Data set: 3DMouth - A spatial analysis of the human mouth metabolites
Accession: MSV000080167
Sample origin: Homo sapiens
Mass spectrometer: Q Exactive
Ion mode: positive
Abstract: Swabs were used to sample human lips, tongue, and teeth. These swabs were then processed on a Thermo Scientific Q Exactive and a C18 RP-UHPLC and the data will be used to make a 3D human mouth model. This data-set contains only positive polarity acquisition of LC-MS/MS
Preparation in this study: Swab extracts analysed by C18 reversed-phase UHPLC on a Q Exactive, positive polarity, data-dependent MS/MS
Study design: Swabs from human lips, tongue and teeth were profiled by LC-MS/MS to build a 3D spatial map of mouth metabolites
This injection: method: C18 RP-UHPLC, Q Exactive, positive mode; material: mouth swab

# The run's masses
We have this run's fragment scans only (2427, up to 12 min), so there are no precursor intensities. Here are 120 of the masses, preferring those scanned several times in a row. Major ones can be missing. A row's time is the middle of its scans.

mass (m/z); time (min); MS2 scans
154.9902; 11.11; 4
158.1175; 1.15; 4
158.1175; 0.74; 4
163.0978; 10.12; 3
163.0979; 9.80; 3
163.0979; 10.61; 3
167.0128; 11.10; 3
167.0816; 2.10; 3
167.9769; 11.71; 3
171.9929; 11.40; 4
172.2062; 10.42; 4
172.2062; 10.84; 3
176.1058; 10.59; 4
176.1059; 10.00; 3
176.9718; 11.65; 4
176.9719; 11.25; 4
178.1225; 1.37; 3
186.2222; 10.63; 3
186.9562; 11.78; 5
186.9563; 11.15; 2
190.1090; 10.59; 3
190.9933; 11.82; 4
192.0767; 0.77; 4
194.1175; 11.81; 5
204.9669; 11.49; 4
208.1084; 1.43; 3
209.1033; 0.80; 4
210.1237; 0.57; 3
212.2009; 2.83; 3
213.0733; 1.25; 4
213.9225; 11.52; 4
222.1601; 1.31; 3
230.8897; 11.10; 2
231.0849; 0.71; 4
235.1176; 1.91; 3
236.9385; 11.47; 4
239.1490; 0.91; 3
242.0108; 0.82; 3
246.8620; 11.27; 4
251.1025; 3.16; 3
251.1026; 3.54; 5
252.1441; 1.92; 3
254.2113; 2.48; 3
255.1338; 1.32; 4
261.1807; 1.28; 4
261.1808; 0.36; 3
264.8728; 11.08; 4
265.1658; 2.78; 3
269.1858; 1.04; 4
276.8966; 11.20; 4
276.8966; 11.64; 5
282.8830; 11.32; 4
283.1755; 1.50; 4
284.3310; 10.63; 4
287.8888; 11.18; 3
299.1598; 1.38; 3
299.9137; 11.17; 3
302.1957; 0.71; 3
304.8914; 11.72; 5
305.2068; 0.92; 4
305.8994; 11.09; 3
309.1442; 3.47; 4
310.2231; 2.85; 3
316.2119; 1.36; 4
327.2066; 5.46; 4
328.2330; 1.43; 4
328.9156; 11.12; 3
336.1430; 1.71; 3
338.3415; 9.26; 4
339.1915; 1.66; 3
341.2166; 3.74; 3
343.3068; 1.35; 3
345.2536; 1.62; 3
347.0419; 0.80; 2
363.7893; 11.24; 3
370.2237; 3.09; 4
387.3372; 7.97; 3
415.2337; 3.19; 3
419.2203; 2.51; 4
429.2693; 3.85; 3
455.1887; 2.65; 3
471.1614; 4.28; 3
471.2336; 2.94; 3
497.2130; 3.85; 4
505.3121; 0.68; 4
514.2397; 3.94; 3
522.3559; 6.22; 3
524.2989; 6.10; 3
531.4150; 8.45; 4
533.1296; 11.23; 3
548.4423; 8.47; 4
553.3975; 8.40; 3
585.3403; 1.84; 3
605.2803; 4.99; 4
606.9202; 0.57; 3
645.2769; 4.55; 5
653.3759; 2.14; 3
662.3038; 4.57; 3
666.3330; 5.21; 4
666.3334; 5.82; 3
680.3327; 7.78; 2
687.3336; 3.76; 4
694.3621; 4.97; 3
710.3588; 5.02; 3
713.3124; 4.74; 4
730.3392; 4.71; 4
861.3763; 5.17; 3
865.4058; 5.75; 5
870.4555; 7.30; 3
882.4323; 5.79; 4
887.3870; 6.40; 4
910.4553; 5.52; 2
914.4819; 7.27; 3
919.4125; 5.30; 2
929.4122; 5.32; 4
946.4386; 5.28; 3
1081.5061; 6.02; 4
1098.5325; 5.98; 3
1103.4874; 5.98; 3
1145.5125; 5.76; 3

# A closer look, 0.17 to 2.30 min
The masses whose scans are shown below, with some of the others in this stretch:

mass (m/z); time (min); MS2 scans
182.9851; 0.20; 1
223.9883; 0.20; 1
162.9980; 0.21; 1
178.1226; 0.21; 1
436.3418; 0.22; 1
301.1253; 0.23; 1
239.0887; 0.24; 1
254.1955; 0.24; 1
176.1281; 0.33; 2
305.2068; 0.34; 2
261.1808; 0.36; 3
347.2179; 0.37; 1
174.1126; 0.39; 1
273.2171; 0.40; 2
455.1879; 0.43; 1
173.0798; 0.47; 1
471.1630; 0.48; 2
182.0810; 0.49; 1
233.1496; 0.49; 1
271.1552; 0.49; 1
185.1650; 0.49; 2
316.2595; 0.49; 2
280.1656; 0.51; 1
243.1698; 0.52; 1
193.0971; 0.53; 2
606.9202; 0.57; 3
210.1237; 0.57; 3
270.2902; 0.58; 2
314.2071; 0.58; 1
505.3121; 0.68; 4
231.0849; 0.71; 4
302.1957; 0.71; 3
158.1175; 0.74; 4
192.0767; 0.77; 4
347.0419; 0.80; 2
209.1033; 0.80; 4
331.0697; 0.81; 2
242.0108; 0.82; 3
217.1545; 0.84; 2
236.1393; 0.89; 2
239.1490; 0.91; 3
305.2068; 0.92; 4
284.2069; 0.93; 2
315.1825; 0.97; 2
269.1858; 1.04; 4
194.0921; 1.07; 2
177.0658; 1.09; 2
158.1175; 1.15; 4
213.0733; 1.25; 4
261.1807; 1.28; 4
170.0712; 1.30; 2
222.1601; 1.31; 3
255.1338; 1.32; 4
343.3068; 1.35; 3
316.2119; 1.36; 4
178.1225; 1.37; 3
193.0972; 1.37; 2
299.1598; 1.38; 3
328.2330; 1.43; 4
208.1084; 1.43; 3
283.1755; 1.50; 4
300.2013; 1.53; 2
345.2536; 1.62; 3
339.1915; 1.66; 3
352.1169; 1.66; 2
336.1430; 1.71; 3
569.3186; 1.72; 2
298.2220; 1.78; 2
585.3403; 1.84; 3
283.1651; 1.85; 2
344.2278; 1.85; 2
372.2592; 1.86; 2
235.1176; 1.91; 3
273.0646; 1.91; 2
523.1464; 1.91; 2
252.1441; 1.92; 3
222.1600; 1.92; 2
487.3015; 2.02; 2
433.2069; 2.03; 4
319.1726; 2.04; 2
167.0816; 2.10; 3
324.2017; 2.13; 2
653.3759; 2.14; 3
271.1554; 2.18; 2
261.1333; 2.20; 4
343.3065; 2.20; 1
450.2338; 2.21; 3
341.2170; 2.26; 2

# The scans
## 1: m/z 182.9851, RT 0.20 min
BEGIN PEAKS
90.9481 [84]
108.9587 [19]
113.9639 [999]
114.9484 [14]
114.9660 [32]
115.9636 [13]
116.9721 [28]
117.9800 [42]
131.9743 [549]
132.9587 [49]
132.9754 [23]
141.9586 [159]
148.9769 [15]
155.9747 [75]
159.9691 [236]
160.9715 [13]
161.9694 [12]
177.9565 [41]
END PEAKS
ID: Likely inorganic or metal-containing ion.

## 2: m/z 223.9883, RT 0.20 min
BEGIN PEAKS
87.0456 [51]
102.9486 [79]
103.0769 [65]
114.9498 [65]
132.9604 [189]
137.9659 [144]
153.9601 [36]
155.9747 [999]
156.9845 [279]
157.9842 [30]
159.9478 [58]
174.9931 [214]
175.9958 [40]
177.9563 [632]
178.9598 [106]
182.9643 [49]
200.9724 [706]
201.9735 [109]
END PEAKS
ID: Likely inorganic or metal-containing ion.

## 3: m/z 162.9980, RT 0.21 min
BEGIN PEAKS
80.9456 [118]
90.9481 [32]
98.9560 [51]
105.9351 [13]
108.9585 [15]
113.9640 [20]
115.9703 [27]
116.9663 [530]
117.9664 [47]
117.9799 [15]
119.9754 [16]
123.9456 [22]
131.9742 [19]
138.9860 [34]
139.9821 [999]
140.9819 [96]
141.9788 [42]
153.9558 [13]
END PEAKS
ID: Likely inorganic or metal-containing ion.

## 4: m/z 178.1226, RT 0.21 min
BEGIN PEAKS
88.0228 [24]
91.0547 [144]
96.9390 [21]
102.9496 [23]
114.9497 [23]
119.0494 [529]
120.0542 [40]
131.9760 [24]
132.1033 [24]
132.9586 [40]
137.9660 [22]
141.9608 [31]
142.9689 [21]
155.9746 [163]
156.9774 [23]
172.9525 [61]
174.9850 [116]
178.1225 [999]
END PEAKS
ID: Best ion formula, uncertain: C11H16NO+.
Peaks:
178.1225 = precursor
119.0494 = C8H7O+ (loss of C3H9N)
91.0547 = C7H7+ (loss of C4H9NO)

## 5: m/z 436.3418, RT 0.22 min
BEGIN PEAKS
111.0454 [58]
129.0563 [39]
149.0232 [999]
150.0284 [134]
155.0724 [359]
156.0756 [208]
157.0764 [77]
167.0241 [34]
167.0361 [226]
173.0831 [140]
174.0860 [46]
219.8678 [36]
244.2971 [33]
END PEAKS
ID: Best ion formula, uncertain: C26H46NO4+. Likely class: Benzene and substituted derivatives. This scan alone may not settle the call.
Peaks:
149.0232 = C8H5O3+
111.0454 = C6H7O2+

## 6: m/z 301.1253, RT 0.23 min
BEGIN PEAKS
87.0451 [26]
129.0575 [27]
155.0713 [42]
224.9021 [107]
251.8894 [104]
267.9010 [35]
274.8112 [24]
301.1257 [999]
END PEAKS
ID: Best ion formula, uncertain: C12H22NaO7+. This scan alone may not settle the call.

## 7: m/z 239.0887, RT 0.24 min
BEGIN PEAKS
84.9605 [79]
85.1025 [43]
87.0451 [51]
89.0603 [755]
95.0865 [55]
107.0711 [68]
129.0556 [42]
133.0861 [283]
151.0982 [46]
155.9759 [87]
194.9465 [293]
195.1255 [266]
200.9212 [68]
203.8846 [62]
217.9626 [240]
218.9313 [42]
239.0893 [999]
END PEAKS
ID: [M+Na]+ of C10H16O5; best candidate, uncertain: Lactone G (AA-DEG), O=C1CCCCC(=O)OCCOCCO1. Another ion of the same compound would help confirm this.
Peaks:
239.0893 = precursor
133.0861 = C6H13O3+
129.0556 = C6H9O3+
107.0711 = C4H11O3+
95.0865 = C7H11+
89.0603 = C4H9O2+
87.0451 = C4H7O2+
85.1025 = C6H13+

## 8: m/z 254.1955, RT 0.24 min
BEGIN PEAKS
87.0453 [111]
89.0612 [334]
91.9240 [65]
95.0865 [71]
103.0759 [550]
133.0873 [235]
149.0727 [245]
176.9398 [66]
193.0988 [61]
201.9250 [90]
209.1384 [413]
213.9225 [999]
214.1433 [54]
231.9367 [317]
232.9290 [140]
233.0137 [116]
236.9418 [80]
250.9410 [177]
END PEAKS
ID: Best ion formula, uncertain: C11H28NO5+. Some main peaks are unassigned, so the spectrum may be mixed.

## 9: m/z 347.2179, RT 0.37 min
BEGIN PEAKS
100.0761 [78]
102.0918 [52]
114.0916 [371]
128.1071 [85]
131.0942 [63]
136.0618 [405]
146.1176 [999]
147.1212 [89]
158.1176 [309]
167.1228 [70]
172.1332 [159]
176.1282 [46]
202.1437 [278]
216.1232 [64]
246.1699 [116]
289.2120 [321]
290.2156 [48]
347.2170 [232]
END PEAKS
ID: Candidate ion formulas, none certain: C16H31N2O6+, score 0.50.

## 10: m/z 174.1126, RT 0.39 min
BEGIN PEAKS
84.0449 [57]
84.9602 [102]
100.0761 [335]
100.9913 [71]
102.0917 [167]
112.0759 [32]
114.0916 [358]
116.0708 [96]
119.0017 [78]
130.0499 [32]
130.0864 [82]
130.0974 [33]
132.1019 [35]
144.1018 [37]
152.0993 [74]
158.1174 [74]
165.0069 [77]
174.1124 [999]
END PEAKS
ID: Likely formula C8H15NO3 ([M+H]+, ion C8H16NO3+).
Peaks:
174.1124 = precursor
144.1018 = C7H14NO2+ (loss of CH2O)
132.1019 = C6H14NO2+ (loss of C2H2O)
130.0864 = C6H12NO2+ (loss of C2H4O)
130.0499 = C5H8NO3+ (loss of C3H8)
116.0708 = C5H10NO2+ (loss of C3H6O)
114.0916 = C6H12NO+ (loss of C2H4O2)
112.0759 = C6H10NO+ (loss of C2H6O2)
102.0917 = C5H12NO+ (loss of C3H4O2)
100.0761 = C5H10NO+ (loss of C3H6O2)
84.0449 = C4H6NO+ (loss of C4H10O2)

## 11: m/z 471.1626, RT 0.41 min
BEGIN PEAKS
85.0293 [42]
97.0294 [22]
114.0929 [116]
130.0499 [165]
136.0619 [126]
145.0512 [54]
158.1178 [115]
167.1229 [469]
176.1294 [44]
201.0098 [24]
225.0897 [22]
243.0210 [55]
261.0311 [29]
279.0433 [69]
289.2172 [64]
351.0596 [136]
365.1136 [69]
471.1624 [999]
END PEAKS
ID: Low-mass fragments fit 130.0499 C5H8NO3+, 85.0293 C4H5O2+.

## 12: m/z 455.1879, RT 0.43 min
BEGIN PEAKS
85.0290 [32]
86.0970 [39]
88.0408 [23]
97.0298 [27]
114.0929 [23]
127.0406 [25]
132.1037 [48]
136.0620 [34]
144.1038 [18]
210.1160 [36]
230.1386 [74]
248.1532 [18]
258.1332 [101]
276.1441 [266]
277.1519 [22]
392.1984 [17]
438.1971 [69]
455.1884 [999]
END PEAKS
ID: Low-mass fragments fit 97.0298 C5H5O2+, 86.0970 C5H12N+, 85.0290 C4H5O2+.

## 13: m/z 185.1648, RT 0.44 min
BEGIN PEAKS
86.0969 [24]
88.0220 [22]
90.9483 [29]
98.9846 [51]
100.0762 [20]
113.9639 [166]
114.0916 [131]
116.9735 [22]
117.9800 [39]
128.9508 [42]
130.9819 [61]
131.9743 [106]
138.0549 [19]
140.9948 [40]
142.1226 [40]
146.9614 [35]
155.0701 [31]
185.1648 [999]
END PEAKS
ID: Best ion formula, uncertain: C10H21N2O+.

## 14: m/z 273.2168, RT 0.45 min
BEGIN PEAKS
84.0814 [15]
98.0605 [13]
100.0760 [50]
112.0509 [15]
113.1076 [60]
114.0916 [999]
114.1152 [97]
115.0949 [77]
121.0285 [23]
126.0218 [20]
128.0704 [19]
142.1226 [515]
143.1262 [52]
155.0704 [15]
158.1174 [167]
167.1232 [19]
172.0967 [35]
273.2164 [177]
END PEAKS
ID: Candidate ion formulas, none certain: C14H29N2O3+, score 0.62. If right, neutral C14H28N2O3, [M+H]+. Assuming C14H29N2O3+: assigned product ions: 158.1174 C8H16NO2+, 142.1226 C8H16NO+, 114.0916 C6H12NO+, 113.1076 C6H13N2+, 100.0760 C5H10NO+.

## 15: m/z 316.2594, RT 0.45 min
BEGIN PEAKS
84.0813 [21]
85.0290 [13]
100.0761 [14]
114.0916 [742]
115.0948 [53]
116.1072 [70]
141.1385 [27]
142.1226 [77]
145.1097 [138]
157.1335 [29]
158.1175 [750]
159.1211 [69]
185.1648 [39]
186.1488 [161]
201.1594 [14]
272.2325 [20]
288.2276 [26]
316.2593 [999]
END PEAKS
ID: Candidate ion formulas, none certain: C16H34N3O3+, score 0.29.

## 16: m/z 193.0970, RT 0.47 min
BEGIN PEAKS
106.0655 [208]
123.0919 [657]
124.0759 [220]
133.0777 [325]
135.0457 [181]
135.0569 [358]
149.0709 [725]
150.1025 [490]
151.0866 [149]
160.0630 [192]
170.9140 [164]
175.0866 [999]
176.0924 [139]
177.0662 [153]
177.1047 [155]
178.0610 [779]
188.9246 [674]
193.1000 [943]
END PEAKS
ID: Losses from the precursor: H2O to 175.0866, C2H2O to 151.0866. Low-mass fragments fit 123.0919 C7H11N2+, 106.0655 C7H8N+.

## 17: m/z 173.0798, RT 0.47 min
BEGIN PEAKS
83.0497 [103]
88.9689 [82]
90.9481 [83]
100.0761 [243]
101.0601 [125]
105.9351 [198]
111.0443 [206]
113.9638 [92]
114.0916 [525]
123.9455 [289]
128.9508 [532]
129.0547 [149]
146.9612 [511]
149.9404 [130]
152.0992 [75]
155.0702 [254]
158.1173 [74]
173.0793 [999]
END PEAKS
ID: No confident match or formula.

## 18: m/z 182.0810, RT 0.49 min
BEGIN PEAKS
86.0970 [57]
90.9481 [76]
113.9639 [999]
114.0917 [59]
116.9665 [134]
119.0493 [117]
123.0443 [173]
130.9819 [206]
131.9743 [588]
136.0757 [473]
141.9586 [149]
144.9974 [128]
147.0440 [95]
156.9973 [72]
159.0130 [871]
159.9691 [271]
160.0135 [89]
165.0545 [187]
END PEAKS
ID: Ion formula C9H12NO3+; adduct and structure open. Some main peaks are unassigned, so the spectrum may be mixed.

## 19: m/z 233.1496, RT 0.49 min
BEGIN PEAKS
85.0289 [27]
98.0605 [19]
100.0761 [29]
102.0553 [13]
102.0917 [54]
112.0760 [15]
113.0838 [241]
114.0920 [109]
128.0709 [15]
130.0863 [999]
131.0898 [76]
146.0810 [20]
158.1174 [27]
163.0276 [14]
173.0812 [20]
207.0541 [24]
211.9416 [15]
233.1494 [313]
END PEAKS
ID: Likely formula C10H20N2O4 ([M+H]+, ion C10H21N2O4+).
Peaks:
233.1494 = precursor
130.0863 = C6H12NO2+
114.0920 = C6H12NO+
102.0917 = C5H12NO+
Chance of each structure for C10H20N2O4 [M+H]+:
[O-][N+]1(CC[N+]2([O-])CCOCC2)CCOCC1 (in silico), p=0.12
not listed, p=0.88

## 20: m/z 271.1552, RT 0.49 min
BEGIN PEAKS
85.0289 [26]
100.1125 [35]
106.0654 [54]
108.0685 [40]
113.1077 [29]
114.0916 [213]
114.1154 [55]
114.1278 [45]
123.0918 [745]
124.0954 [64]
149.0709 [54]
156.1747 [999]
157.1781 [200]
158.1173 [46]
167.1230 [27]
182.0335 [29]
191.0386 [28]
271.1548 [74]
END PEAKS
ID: Best ion formula, uncertain: C15H19N4O+. Some main peaks are unassigned, so the spectrum may be mixed.

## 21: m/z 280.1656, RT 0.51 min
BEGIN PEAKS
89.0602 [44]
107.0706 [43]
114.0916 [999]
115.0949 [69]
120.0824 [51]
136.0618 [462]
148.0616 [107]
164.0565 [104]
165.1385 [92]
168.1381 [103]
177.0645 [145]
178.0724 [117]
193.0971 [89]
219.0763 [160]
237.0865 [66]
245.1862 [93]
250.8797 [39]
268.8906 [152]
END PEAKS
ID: Ion formula C14H22N3O3+; adduct and structure open. This scan alone may not settle the call.

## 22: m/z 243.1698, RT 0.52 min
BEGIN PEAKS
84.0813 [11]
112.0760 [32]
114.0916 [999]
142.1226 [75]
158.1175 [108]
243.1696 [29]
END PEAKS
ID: Likely formula C12H22N2O3 ([M+H]+, ion C12H23N2O3+).
Peaks:
243.1696 = precursor
158.1175 = C8H16NO2+ (loss of C4H7NO)
142.1226 = C8H16NO+
114.0916 = C6H12NO+
Chance of each structure for C12H22N2O3 [M+H]+:
CC(=O)CCCC(=O)NCCCCNC(C)=O (in silico), p=0.14
N-(5-acetamidopentyl)-4-oxopentanamide, CC(=O)CCC(=O)NCCCCCNC(C)=O, p=0.03
not listed, p=0.83

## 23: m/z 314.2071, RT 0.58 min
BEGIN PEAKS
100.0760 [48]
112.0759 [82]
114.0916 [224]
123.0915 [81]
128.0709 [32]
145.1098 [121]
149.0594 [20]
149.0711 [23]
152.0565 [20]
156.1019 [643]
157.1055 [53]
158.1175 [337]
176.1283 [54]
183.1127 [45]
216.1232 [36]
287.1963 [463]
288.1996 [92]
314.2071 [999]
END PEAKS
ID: Losses from the precursor: HCN to 287.1963. Low-mass fragments fit 123.0915 C7H11N2+. Candidate ion formulas, none certain: C15H28N3O4+, score 0.25.

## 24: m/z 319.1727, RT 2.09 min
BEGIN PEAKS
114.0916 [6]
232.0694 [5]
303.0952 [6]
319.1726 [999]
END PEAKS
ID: Best ion formula, uncertain: C13H28NaO7+. Another ion of the same compound would help confirm this.

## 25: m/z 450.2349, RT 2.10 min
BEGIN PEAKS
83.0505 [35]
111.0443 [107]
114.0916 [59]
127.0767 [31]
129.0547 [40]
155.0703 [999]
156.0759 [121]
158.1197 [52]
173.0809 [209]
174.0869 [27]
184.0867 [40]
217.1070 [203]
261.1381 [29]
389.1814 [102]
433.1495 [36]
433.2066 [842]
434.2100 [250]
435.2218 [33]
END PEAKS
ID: Likely 1,4,7,14,17,20-hexaoxacyclohexacosane-8,13,21,26-tetrone, O=C1CCCCC(=O)OCCOCCOC(=O)CCCCC(=O)OCCOCCO1 (C20H32O10, [M+NH4]+).
Peaks:
433.2066 = C20H33O10+ (loss of NH3)
389.1814 = C18H29O9+ (loss of C2H7NO)
217.1070 = C10H17O5+
129.0547 = C6H9O3+
111.0443 = C6H7O2+
Chance of each structure for C20H32O10 [M+NH4]+:
1,4,7,14,17,20-hexaoxacyclohexacosane-8,13,21,26-tetrone, O=C1CCCCC(=O)OCCOCCOC(=O)CCCCC(=O)OCCOCCO1, p=0.73
not listed, p=0.27

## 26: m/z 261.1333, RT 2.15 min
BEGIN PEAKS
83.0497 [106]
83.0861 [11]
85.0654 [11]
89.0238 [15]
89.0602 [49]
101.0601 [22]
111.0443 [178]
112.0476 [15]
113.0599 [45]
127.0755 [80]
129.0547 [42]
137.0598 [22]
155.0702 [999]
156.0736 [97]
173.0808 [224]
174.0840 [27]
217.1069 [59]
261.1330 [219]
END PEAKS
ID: Likely magnesium adduct ion: MgC12H19N3O2+.

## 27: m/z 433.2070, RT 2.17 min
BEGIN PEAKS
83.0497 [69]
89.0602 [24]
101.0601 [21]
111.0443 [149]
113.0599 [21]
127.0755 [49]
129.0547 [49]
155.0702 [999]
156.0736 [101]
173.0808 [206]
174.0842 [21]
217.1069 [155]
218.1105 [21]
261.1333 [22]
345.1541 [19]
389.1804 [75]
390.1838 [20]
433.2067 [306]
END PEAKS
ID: [M+H]+ of C20H32O10; best candidate, uncertain: 1,4,7,14,17,20-hexaoxacyclohexacosane-8,13,21,26-tetrone, O=C1CCCCC(=O)OCCOCCOC(=O)CCCCC(=O)OCCOCCO1. Likely class: Carboxylic acids and derivatives.
Peaks:
433.2067 = precursor
389.1804 = C18H29O9+ (loss of C2H4O)
217.1069 = C10H17O5+
129.0547 = C6H9O3+
127.0755 = C7H11O2+
111.0443 = C6H7O2+
83.0497 = C5H7O+
Chance of each structure for C20H32O10 [M+H]+:
1,4,7,14,17,20-hexaoxacyclohexacosane-8,13,21,26-tetrone, O=C1CCCCC(=O)OCCOCCOC(=O)CCCCC(=O)OCCOCCO1, p=0.67
not listed, p=0.33

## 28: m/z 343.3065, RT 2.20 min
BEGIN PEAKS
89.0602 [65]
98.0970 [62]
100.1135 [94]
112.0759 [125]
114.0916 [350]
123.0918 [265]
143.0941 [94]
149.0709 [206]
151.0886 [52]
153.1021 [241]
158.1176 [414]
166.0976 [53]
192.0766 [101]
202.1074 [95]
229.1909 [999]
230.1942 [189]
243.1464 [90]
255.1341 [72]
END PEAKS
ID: Low-mass fragments fit 123.0918 C7H11N2+, 98.0970 C6H12N+, 89.0602 C4H9O2+. Candidate ion formulas, none certain: C18H39N4O2+, score 0.17.

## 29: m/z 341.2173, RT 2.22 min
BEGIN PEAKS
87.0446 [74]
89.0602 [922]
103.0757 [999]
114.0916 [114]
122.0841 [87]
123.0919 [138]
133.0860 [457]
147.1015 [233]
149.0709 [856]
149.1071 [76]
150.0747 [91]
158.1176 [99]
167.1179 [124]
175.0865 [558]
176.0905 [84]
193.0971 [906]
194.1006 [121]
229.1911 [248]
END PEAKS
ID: [M+H]+ of C15H32O8; a weak lead is COCCOCCOCCOCCOCCOCCOCCO or something close to it.

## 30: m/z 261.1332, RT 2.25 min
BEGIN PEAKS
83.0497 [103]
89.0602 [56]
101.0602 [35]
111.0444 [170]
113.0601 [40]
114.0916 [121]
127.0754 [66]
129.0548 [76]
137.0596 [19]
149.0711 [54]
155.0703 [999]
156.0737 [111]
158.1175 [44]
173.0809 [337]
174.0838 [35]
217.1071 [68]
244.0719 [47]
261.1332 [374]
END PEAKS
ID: Likely magnesium adduct ion: MgC12H19N3O2+.

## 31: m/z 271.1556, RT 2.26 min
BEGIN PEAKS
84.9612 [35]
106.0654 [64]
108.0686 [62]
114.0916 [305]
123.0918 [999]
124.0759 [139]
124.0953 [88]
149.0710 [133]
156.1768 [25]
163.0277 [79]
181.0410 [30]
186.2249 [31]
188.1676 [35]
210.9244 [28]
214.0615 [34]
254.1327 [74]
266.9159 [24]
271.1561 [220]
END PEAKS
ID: Likely formula C15H18N4O ([M+H]+, ion C15H19N4O+). Likely class: Benzene and substituted derivatives.
Peaks:
271.1561 = precursor
149.0710 = C8H9N2O+
124.0759 = C7H10NO+
123.0918 = C7H11N2+
114.0916 = C6H12NO+
106.0654 = C7H8N+
Chance of each structure for C15H18N4O [M+H]+:
1,3-bis(3-amino-4-methylphenyl)urea, Cc1ccc(NC(=O)Nc2ccc(C)c(N)c2)cc1N, p=0.16
1,3-bis(5-amino-2-methylphenyl)urea, Cc1ccc(N)cc1NC(=O)Nc1cc(N)ccc1C, p=0.14
not listed, p=0.70

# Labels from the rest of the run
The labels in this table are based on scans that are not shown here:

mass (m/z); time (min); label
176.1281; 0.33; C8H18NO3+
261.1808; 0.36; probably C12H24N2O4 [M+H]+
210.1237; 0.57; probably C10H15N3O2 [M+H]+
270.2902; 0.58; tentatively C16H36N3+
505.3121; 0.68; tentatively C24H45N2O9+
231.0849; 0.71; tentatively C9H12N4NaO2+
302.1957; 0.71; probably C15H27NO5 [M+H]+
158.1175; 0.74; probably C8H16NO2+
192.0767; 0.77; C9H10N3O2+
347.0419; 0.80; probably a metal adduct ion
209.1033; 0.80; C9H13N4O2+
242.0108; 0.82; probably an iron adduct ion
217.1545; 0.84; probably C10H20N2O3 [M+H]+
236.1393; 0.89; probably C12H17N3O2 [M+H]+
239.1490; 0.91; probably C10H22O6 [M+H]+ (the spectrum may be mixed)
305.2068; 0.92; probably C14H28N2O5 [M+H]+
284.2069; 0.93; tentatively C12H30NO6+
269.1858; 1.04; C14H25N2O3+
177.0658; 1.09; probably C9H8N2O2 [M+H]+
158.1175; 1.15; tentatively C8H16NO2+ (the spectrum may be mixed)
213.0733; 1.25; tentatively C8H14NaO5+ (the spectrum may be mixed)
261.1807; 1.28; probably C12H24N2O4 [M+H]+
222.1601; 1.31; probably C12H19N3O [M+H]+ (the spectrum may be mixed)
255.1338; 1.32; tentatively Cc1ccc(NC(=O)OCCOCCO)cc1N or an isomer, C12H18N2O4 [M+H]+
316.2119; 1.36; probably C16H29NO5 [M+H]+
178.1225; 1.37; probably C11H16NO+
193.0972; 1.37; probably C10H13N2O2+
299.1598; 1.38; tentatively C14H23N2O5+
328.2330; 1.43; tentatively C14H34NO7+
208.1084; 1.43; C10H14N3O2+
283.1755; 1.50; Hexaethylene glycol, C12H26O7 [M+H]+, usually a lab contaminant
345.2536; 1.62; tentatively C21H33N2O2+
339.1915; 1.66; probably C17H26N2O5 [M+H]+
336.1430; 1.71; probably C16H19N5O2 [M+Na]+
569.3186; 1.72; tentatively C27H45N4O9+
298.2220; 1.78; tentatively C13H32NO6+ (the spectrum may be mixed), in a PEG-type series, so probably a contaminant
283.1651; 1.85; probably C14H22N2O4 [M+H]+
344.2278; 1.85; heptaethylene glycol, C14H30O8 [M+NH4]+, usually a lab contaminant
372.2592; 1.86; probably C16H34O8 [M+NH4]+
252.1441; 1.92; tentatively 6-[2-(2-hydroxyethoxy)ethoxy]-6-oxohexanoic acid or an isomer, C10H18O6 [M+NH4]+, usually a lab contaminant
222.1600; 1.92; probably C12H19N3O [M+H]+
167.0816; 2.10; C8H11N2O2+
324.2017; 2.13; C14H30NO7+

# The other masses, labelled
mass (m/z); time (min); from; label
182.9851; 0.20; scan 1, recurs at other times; probably an inorganic or metal-containing ion (perhaps background, or a peak's tail)
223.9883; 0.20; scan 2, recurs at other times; probably an inorganic or metal-containing ion (perhaps background, or a peak's tail)
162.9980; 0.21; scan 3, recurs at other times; probably an inorganic or metal-containing ion (perhaps background, or a peak's tail)
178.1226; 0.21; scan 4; tentatively C11H16NO+
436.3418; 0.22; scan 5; tentatively C26H46NO4+
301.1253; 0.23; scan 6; tentatively C12H22NaO7+
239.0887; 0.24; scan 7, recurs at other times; tentatively Lactone G (AA-DEG), C10H16O5 [M+Na]+, usually a lab contaminant (perhaps background, or a peak's tail)
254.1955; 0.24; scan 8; tentatively C11H28NO5+ (the spectrum may be mixed)
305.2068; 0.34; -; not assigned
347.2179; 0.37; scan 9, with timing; probably [2M+H]+ of the molecule that gives 174.1126 (C8H15NO3)
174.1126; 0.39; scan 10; probably C8H15NO3 [M+H]+
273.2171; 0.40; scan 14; not assigned
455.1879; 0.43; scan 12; not assigned
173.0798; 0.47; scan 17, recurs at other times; not assigned (perhaps background, or a peak's tail)
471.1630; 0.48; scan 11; not assigned
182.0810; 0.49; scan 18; probably C9H12NO3+ (the spectrum may be mixed)
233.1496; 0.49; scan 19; probably C10H20N2O4 [M+H]+
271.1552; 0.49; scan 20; tentatively C15H19N4O+ (the spectrum may be mixed)
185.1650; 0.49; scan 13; tentatively C10H21N2O+
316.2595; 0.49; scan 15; not assigned
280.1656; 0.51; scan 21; probably C14H22N3O3+
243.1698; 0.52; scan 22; probably C12H22N2O3 [M+H]+
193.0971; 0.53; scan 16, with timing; probably [M+H-NH3]+ of the molecule that gives 210.1237 (C10H15N3O2)
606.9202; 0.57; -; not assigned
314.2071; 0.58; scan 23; not assigned
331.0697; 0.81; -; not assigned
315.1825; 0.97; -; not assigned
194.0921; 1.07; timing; probably [M+NH4]+ of the molecule that gives 177.0658 (C9H8N2O2)
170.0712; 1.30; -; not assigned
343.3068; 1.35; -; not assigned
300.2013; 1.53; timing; probably [M+NH4]+ of the molecule that gives 283.1755 (Hexaethylene glycol), usually a lab contaminant
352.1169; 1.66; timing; probably [M+K]+ of the molecule that gives 336.1430 (C16H19N5O2)
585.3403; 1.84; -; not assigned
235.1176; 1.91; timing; probably [M+H]+ of the molecule that gives 252.1441 (C10H18O6), usually a lab contaminant
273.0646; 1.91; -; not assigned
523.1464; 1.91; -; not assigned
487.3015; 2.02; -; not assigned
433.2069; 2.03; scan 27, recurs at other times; tentatively 1,4,7,14,17,20-hexaoxacyclohexacosane-8,13,21,26-tetrone, C20H32O10 [M+H]+, usually a lab contaminant (perhaps background, or a peak's tail)
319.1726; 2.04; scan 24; tentatively C13H28NaO7+
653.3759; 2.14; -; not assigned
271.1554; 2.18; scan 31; probably C15H18N4O [M+H]+
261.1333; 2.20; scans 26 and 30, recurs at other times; probably a magnesium adduct ion (perhaps background, or a peak's tail)
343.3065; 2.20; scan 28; not assigned
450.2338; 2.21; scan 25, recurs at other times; likely 1,4,7,14,17,20-hexaoxacyclohexacosane-8,13,21,26-tetrone, C20H32O10 [M+NH4]+, usually a lab contaminant (perhaps background, or a peak's tail)
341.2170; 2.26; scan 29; tentatively COCCOCCOCCOCCOCCOCCOCCO or an isomer, C15H32O8 [M+H]+, usually a lab contaminant

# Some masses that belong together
- At 0.39 min, 2 masses probably come from one molecule, C8H15NO3: 174.1126 [M+H]+ and 347.2179 [2M+H]+.
- At 0.57 min, 2 masses probably come from one molecule, C10H15N3O2: 210.1237 [M+H]+ and 193.0971 [M+H-NH3]+.
- At 1.09 min, 2 masses probably come from one molecule, C9H8N2O2: 177.0658 [M+H]+ and 194.0921 [M+NH4]+.
- At 1.50 min, 2 masses probably come from one molecule, Hexaethylene glycol (C12H26O7), usually a lab contaminant: 283.1755 [M+H]+ and 300.2013 [M+NH4]+.
- At 1.71 min, 2 masses probably come from one molecule, C16H19N5O2: 336.1430 [M+Na]+ and 352.1169 [M+K]+.
- At 1.92 min, 2 masses probably come from one molecule, tentatively 6-[2-(2-hydroxyethoxy)ethoxy]-6-oxohexanoic acid or an isomer (C10H18O6), usually a lab contaminant: 252.1441 [M+NH4]+ and 235.1176 [M+H]+.